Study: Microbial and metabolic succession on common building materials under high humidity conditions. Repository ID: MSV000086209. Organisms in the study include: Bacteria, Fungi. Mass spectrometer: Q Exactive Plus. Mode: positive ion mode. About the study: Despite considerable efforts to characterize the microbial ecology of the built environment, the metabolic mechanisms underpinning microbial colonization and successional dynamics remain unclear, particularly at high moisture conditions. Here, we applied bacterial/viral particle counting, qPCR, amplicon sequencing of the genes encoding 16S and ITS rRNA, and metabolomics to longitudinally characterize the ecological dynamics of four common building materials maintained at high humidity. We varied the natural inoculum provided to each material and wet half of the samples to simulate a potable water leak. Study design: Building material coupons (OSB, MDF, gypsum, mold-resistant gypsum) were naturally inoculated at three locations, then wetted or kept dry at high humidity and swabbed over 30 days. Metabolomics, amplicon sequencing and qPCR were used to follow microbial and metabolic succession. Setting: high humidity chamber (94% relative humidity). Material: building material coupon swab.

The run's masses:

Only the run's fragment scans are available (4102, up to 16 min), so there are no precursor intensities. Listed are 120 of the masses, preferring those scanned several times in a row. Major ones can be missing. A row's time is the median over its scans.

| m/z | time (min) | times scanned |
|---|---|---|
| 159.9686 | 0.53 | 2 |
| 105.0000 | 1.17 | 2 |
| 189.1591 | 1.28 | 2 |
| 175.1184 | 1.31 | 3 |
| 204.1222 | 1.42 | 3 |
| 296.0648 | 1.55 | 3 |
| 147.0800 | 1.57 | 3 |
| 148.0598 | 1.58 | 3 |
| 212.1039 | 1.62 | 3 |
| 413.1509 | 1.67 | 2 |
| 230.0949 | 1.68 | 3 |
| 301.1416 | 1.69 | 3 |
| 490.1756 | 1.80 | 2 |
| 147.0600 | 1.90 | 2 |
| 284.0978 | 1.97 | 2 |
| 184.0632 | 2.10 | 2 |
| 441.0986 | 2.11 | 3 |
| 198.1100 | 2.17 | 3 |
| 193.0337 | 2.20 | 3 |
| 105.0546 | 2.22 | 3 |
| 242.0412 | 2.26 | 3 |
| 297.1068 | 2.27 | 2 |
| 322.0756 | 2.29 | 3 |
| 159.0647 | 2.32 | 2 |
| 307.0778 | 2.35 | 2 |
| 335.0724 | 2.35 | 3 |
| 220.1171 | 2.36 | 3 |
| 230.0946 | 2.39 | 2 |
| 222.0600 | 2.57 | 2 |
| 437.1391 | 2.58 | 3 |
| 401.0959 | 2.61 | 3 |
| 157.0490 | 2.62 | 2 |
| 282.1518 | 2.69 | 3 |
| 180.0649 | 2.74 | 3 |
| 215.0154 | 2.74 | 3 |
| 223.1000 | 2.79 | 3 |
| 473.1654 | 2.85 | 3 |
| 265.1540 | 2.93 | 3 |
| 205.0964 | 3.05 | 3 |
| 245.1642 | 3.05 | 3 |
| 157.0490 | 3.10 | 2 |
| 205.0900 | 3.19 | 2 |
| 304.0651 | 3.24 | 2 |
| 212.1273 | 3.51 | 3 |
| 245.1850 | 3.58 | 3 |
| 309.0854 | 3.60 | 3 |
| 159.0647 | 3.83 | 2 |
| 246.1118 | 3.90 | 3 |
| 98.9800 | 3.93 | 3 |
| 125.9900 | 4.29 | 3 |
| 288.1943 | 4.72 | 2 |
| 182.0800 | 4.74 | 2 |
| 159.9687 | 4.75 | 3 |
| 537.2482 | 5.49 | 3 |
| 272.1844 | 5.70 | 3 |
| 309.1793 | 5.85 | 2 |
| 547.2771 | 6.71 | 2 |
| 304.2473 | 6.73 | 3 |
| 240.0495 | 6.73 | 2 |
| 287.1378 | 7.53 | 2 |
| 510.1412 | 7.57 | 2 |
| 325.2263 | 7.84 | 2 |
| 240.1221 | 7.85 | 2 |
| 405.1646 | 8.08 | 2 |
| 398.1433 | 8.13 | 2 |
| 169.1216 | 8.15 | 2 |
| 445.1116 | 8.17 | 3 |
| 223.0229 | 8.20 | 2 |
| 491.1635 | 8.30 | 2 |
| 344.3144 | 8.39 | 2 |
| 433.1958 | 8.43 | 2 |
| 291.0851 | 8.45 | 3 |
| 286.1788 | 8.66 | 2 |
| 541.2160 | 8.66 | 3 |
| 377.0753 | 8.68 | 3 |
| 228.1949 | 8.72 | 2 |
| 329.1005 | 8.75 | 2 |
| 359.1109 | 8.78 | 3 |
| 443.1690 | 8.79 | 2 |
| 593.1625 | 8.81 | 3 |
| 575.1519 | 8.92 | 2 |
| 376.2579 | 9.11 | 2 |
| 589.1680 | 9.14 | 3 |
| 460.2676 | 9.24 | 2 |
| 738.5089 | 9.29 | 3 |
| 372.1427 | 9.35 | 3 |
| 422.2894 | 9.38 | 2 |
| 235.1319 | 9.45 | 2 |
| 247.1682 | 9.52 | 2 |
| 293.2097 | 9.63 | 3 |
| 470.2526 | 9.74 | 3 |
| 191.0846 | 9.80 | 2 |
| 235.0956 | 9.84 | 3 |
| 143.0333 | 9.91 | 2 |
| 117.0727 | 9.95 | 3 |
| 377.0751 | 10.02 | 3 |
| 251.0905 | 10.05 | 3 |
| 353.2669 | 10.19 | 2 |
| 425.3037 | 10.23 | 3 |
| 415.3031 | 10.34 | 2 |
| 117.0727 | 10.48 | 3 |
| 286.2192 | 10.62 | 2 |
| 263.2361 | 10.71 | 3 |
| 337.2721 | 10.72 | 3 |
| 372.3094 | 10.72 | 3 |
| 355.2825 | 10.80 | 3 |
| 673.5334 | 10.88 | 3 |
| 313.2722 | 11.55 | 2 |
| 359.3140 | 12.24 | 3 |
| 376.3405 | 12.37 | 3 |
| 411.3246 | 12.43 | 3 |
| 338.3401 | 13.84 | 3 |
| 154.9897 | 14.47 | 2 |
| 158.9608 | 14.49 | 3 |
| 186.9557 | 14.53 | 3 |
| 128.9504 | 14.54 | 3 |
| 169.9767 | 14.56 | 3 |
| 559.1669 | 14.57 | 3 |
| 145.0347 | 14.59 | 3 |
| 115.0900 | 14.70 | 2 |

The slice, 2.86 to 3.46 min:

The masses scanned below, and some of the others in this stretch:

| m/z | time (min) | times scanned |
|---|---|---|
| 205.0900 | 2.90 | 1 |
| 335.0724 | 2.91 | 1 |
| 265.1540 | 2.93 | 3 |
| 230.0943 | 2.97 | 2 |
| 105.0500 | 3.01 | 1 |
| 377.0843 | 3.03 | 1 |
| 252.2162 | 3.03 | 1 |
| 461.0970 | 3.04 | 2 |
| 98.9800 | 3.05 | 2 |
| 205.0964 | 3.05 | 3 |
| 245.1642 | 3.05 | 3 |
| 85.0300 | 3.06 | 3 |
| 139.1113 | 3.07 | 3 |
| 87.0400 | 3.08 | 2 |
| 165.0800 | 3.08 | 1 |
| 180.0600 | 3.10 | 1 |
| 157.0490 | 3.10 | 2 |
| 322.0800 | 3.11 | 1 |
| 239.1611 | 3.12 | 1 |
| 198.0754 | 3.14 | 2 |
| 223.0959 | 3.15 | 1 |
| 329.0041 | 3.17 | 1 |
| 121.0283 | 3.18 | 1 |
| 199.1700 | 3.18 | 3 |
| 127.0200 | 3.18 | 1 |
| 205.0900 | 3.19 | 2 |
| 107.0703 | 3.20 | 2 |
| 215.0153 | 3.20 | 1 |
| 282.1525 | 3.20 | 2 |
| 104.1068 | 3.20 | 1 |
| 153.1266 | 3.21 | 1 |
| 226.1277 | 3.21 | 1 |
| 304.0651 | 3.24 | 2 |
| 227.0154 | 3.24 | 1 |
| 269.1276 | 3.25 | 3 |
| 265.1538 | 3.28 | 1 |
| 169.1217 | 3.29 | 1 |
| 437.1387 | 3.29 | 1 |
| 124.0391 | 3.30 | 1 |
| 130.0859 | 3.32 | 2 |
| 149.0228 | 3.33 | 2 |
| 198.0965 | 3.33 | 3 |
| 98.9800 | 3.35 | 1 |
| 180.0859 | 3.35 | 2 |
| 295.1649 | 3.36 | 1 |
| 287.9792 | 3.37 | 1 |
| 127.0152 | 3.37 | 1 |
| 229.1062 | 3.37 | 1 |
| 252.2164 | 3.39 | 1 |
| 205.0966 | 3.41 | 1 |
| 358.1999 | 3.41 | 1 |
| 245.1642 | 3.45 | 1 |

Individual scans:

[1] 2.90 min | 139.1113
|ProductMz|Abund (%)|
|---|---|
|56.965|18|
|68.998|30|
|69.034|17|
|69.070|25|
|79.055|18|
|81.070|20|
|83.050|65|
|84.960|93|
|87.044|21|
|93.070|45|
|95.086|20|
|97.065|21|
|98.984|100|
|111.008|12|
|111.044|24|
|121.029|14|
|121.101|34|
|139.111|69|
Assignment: Ion C9H15O+, likely [M+H]+ of C9H14O; structure open.

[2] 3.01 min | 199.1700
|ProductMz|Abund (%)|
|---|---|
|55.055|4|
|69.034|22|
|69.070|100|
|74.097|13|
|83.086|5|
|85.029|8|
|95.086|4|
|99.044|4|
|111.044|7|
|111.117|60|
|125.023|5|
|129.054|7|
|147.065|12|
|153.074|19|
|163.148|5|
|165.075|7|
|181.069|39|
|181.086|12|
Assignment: Best ion formula, uncertain: C12H23O2+. Estimated probability 0.83.
Peak assignments: 55.055 = C4H7+; 69.034 = C4H5O+; 69.070 = C5H9+; 83.086 = C6H11+; 85.029 = C4H5O2+; 95.086 = C7H11+; 99.044 = C5H7O2+; 111.117 = C8H15+; 163.148 = C12H19+

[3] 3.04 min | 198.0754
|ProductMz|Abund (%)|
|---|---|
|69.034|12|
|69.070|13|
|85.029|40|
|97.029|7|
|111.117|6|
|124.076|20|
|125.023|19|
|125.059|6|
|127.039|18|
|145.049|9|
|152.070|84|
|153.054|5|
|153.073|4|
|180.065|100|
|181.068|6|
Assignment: Ion C9H12NO4+, likely [M+H]+ of C9H11NO4; structure open. Estimated probability 0.85.
Peak assignments: 69.034 = C4H5O+; 69.070 = C5H9+; 85.029 = C4H5O2+; 97.029 = C5H5O2+; 124.076 = C7H10NO+; 125.023 = C6H5O3+; 125.059 = C7H9O2+; 127.039 = C6H7O3+; 145.049 = C6H9O4+; 152.070 = C8H10NO2+; 153.054 = C8H9O3+; 180.065 = C9H10NO3+

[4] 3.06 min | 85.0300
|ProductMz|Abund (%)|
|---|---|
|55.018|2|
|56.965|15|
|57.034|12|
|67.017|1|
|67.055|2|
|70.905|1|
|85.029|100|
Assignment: Neutral losses: CO to 57.034. Low-mass fragments fit 57.034 C3H5O+, 55.018 C3H3O+.

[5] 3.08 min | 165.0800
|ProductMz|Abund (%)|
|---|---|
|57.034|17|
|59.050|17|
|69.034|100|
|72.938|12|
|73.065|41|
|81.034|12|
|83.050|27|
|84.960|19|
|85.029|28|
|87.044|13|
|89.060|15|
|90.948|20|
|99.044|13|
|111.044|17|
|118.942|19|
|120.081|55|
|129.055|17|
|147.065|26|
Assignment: Low-mass fragments fit 120.081 C8H10N+, 111.044 C6H7O2+, 99.044 C5H7O2+, 73.065 C4H9O+, 59.050 C3H7O+, 57.034 C3H5O+.

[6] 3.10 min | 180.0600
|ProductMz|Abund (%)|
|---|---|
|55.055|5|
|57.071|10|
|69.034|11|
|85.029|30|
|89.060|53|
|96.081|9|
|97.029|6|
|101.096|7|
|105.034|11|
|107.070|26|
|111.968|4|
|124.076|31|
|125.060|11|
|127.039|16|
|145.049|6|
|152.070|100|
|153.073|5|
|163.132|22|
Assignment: Unassigned.

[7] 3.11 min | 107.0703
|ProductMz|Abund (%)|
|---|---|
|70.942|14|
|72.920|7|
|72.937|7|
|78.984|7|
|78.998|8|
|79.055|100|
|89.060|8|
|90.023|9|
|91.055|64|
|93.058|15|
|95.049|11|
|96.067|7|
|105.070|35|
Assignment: Ion C4H11O3+, likely [M+H]+ of C4H10O3; structure open. Much of the strong signal is not assigned to this ion.

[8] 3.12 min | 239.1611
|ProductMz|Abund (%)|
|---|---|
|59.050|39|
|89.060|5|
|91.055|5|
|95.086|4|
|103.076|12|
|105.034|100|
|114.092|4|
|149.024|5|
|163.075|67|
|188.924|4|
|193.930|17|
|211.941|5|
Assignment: Best ion formula, uncertain: C12H24NaO3+. Another ion of the same compound would help confirm this.

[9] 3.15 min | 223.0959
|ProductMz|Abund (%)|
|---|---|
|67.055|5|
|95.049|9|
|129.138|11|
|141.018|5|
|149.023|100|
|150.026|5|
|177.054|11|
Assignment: Likely Diethyl phthalate, CCOC(=O)c1ccccc1C(=O)OCC (C12H14O4, [M+H]+). Estimated probability 0.77. Likely class: Benzene and substituted derivatives.
Peak assignments: 67.055 = C5H7+; 95.049 = C6H7O+; 141.018 = C6H5O4+; 149.023 = C8H5O3+; 177.054 = C10H9O3+
Chance of each structure for C12H14O4 [M+H]+: Diethyl phthalate, CCOC(=O)c1ccccc1C(=O)OCC: 0.77; none of these: 0.23

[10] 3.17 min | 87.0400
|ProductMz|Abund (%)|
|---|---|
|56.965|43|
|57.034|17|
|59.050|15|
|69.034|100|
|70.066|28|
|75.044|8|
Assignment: Unknown.

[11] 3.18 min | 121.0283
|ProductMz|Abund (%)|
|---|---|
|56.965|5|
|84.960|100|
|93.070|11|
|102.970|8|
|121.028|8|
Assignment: Probably not a sample metabolite as such: calcium adduct ion, CaCH9N2O2+. Estimated probability 0.88.

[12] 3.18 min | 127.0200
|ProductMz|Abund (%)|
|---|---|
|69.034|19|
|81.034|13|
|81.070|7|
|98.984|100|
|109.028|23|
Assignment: Low-mass fragments fit 81.034 C5H5O+, 69.034 C4H5O+.

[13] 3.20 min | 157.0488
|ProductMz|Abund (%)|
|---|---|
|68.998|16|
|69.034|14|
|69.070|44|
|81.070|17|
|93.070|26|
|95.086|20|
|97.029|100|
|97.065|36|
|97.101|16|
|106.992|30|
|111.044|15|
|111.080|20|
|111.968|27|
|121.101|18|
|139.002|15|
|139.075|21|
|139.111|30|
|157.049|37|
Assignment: Ion C7H9O4+, likely [M+H]+ of C7H8O4; structure open. Estimated probability 0.79.
Peak assignments: 68.998 = C3HO2+; 69.034 = C4H5O+; 69.070 = C5H9+; 97.029 = C5H5O2+; 111.044 = C6H7O2+; 157.049 = C7H9O4+ (precursor)

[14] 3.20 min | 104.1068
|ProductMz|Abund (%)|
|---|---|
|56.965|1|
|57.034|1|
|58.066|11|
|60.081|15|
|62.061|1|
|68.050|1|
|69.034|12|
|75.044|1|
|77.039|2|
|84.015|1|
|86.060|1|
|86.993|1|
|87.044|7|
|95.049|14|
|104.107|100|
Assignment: Likely Choline, C[N+](C)(C)CCO (C5H14NO, [M]+).

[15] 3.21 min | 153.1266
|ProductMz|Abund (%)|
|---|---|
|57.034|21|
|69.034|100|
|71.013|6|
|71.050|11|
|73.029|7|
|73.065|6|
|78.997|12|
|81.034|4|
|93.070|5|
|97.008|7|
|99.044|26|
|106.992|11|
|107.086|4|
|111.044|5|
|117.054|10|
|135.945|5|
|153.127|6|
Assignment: Ion formula C10H17O+; adduct and structure open. Estimated probability 1.00.
Peak assignments: 57.034 = C3H5O+; 69.034 = C4H5O+; 71.050 = C4H7O+; 73.065 = C4H9O+; 81.034 = C5H5O+; 93.070 = C7H9+; 107.086 = C8H11+; 153.127 = C10H17O+ (precursor)

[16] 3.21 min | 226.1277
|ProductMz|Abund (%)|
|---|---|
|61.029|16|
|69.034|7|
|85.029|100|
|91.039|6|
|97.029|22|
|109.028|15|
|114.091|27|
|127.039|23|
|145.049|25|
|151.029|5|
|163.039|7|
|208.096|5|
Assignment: Ion formula C8H20NO6+; adduct and structure open. Estimated probability 1.00. Likely class: Organooxygen compounds.
Peak assignments: 61.029 = C2H5O2+; 69.034 = C4H5O+; 85.029 = C4H5O2+; 91.039 = C3H7O3+; 97.029 = C5H5O2+; 109.028 = C6H5O2+; 127.039 = C6H7O3+; 145.049 = C6H9O4+

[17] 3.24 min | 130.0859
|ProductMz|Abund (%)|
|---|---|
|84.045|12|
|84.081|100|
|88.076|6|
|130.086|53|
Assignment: [M+H]+ of C6H11NO2; best candidate, uncertain: Pipecolic acid, O=C(O)C1CCCCN1. Estimated probability 0.68. Likely class: Carboxylic acids and derivatives.
Peak assignments: 84.045 = C4H6NO+; 84.081 = C5H10N+; 88.076 = C4H10NO+; 130.086 = C6H12NO2+ (precursor)
Chance of each structure for C6H11NO2 [M+H]+: Pipecolic acid, O=C(O)C1CCCCN1: 0.68; none of these: 0.32

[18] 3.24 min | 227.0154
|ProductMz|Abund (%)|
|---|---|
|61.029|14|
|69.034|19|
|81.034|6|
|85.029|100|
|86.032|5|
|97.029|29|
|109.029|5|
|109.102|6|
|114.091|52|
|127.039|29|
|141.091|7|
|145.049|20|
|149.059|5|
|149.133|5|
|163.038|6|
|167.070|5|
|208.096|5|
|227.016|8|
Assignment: Low-mass fragments fit 127.039 C6H7O3+, 97.029 C5H5O2+, 85.029 C4H5O2+, 69.034 C4H5O+, 61.029 C2H5O2+.

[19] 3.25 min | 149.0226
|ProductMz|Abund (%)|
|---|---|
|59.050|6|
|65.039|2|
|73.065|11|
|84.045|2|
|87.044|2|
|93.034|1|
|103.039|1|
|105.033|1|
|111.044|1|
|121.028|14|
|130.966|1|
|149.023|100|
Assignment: Ion formula C8H5O3+; adduct and structure open.

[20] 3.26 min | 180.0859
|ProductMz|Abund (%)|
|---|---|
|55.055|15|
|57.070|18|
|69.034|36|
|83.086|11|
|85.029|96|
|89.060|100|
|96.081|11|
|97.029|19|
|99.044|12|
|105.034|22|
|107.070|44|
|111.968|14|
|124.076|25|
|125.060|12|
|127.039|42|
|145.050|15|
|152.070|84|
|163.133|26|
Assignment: Ion C6H14NO5+, likely [M+NH4]+ of C6H10O5; structure open. Estimated probability 0.95.
Peak assignments: 55.055 = C4H7+; 57.070 = C4H9+; 69.034 = C4H5O+; 85.029 = C4H5O2+; 89.060 = C4H9O2+; 97.029 = C5H5O2+; 99.044 = C5H7O2+; 107.070 = C4H11O3+; 127.039 = C6H7O3+; 145.050 = C6H9O4+
Chance of each structure for C6H10O5 [M+NH4]+: 1,6-anhydro-b-glucose, OC1C2COC(O2)C(O)C1O: 0.49; 3,6-anhydro-galactose, OC1OC2COC(C1O)C2O: 0.08; 1,5-Anhydro-fructose, O=C1COC(CO)C(O)C1O: 0.04; none of these: 0.39

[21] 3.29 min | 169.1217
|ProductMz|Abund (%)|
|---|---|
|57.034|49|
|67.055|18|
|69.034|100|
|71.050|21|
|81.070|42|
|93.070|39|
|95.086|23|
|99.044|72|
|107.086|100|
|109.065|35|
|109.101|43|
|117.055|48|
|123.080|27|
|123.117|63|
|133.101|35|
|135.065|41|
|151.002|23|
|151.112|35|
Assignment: Ion formula C10H17O2+; adduct and structure open. Estimated probability 1.00.
Peak assignments: 57.034 = C3H5O+; 67.055 = C5H7+; 69.034 = C4H5O+; 71.050 = C4H7O+; 81.070 = C6H9+; 93.070 = C7H9+; 95.086 = C7H11+; 99.044 = C5H7O2+; 107.086 = C8H11+; 109.065 = C7H9O+; 109.101 = C8H13+; 123.080 = C8H11O+; 123.117 = C9H15+; 133.101 = C10H13+; 151.112 = C10H15O+

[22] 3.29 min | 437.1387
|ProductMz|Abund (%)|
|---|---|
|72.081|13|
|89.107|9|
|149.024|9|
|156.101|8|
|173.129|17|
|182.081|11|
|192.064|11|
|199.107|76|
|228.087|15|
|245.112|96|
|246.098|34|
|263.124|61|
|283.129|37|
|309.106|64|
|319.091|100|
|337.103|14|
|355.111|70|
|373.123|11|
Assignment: [M+H]+ of C16H24N2O12; best candidate, uncertain: Rhizoferrin, O=C(O)CC(O)(CC(=O)NCCCCNC(=O)CC(O)(CC(=O)O)C(=O)O)C(=O)O. Estimated probability 0.53.
Peak assignments: 72.081 = C4H10N+; 89.107 = C4H13N2+; 149.024 = C8H5O3+; 156.101 = C8H14NO2+; 173.129 = C8H17N2O2+; 182.081 = C9H12NO3+; 192.064 = C10H10NO3+; 199.107 = C9H15N2O3+; 228.087 = C10H14NO5+; 245.112 = C10H17N2O5+; 246.098 = C10H16NO6+; 263.124 = C10H19N2O6+; 283.129 = C13H19N2O5+; 309.106 = C14H17N2O6+; 319.091 = C15H15N2O6+; 337.103 = C15H17N2O7+; 373.123 = C15H21N2O9+
Chance of each structure for C16H24N2O12 [M+H]+: Rhizoferrin, O=C(O)CC(O)(CC(=O)NCCCCNC(=O)CC(O)(CC(=O)O)C(=O)O)C(=O)O: 0.53; O=C(CC(O)C(C(=O)O)C(=O)O)NCCCCNC(=O)CC(O)C(C(=O)O)C(=O)O: 0.10; none of these: 0.37

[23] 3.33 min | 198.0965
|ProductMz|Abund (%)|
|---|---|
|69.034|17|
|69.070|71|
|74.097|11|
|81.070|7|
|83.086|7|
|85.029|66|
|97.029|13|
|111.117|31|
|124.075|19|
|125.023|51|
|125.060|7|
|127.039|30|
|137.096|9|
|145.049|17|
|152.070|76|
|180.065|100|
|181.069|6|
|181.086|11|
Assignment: Ion C6H16NO6+, likely [M+NH4]+ of C6H12O6; structure open. Much of the strong signal is not assigned to this ion.

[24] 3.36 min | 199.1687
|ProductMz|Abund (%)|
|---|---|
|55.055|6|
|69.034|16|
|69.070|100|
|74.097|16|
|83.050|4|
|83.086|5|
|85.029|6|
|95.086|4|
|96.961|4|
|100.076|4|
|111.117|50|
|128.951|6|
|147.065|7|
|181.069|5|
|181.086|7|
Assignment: Ion formula C12H23O2+; adduct and structure open. Estimated probability 1.00.
Peak assignments: 55.055 = C4H7+; 69.034 = C4H5O+; 69.070 = C5H9+; 83.050 = C5H7O+; 83.086 = C6H11+; 85.029 = C4H5O2+; 95.086 = C7H11+; 111.117 = C8H15+

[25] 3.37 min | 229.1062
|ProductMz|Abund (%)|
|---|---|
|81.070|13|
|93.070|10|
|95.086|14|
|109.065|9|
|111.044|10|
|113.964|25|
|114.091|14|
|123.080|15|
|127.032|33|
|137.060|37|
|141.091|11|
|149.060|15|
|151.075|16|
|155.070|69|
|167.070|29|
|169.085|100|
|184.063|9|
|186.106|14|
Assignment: Ion C11H17O5+, likely [M+H]+ of C11H16O5; structure open. Estimated probability 0.91.
Peak assignments: 81.070 = C6H9+; 93.070 = C7H9+; 95.086 = C7H11+; 109.065 = C7H9O+; 111.044 = C6H7O2+; 123.080 = C8H11O+; 137.060 = C8H9O2+; 141.091 = C8H13O2+; 149.060 = C9H9O2+; 151.075 = C9H11O2+; 155.070 = C8H11O3+; 167.070 = C9H11O3+; 169.085 = C9H13O3+

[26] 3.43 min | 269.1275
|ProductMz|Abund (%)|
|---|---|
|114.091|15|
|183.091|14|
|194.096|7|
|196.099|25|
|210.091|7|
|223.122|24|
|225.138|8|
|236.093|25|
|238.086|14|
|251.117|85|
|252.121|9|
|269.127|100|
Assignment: Ion C16H17N2O2+, likely [M+H]+ of C16H16N2O2; structure open. Estimated probability 0.86.
Peak assignments: 114.091 = C6H12NO+; 183.091 = C12H11N2+; 194.096 = C14H12N+; 196.099 = C13H12N2+•; 210.091 = C14H12NO+; 223.122 = C15H15N2+; 225.138 = C15H17N2+; 236.093 = C15H12N2O+•; 238.086 = C15H12NO2+; 251.117 = C16H15N2O+; 269.127 = C16H17N2O2+ (precursor)
Chance of each structure for C16H16N2O2 [M+H]+: Rugulovasine B, CNC1Cc2c[nH]c3cccc(c23)C12C=C(C)C(=O)O2: 0.48; CC1=CC2(O)c3cccc4[nH]cc(c34)CC2N(C)C1=O: 0.17; none of these: 0.35

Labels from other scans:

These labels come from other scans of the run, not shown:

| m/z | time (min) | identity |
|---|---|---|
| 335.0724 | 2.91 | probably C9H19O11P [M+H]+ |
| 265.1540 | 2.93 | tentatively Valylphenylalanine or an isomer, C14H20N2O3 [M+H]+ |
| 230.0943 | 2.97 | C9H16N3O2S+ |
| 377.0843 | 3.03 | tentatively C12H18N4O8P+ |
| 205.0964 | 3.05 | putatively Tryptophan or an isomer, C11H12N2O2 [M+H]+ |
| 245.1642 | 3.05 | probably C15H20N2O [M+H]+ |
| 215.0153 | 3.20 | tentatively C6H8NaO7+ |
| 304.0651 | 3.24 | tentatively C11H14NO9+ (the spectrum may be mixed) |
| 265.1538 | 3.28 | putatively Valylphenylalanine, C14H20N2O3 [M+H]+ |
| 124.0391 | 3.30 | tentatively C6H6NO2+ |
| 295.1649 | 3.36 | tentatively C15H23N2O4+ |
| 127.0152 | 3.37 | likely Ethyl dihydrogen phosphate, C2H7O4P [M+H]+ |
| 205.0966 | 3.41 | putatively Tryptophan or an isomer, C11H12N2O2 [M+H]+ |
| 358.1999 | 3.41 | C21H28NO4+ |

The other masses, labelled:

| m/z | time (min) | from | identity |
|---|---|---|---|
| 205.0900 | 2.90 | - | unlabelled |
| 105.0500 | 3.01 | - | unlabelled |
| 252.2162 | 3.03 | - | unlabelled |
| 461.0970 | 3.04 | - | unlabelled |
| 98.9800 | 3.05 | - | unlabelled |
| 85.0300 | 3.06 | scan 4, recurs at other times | unlabelled (perhaps background, or a peak's tail) |
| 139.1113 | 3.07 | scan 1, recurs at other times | probably C9H14O [M+H]+ (perhaps background, or a peak's tail) |
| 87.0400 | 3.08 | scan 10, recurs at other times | unlabelled (perhaps background, or a peak's tail) |
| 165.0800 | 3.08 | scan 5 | unlabelled |
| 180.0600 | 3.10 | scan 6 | unlabelled |
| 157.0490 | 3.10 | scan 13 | probably C7H8O4 [M+H]+ |
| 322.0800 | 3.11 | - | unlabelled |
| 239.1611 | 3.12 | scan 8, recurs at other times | tentatively C12H24NaO3+ (perhaps background, or a peak's tail) |
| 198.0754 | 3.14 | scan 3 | probably C9H11NO4 [M+H]+ |
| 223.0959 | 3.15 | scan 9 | likely Diethyl phthalate, C12H14O4 [M+H]+, usually a lab contaminant |
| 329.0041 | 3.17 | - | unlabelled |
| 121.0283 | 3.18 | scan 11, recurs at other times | probably a calcium adduct ion (perhaps background, or a peak's tail) |
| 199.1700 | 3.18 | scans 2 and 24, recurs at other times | tentatively C12H23O2+ (perhaps background, or a peak's tail) |
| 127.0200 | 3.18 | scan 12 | unlabelled |
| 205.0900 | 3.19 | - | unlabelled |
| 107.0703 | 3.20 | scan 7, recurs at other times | probably C4H10O3 [M+H]+ (the spectrum may be mixed) (perhaps background, or a peak's tail) |
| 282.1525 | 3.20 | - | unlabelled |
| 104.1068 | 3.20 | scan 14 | likely Choline, C5H14NO [M]+ |
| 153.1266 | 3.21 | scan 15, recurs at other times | C10H17O+ (perhaps background, or a peak's tail) |
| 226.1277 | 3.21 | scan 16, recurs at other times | C8H20NO6+ (perhaps background, or a peak's tail) |
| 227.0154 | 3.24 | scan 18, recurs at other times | unlabelled (perhaps background, or a peak's tail) |
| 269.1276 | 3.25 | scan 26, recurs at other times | probably C16H16N2O2 [M+H]+ (perhaps background, or a peak's tail) |
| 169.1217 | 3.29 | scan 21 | C10H17O2+ |
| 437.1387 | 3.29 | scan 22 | tentatively Rhizoferrin, C16H24N2O12 [M+H]+ |
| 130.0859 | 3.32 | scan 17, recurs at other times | tentatively Pipecolic acid, C6H11NO2 [M+H]+ (perhaps background, or a peak's tail) |
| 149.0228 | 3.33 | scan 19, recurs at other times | probably C8H5O3+ (perhaps background, or a peak's tail) |
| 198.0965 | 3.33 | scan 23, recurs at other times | probably C6H12O6 [M+NH4]+ (the spectrum may be mixed) (perhaps background, or a peak's tail) |
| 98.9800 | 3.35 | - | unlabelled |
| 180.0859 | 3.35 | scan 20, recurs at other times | probably C6H10O5 [M+NH4]+ (perhaps background, or a peak's tail) |
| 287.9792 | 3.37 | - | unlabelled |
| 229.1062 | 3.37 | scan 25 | probably C11H16O5 [M+H]+ |
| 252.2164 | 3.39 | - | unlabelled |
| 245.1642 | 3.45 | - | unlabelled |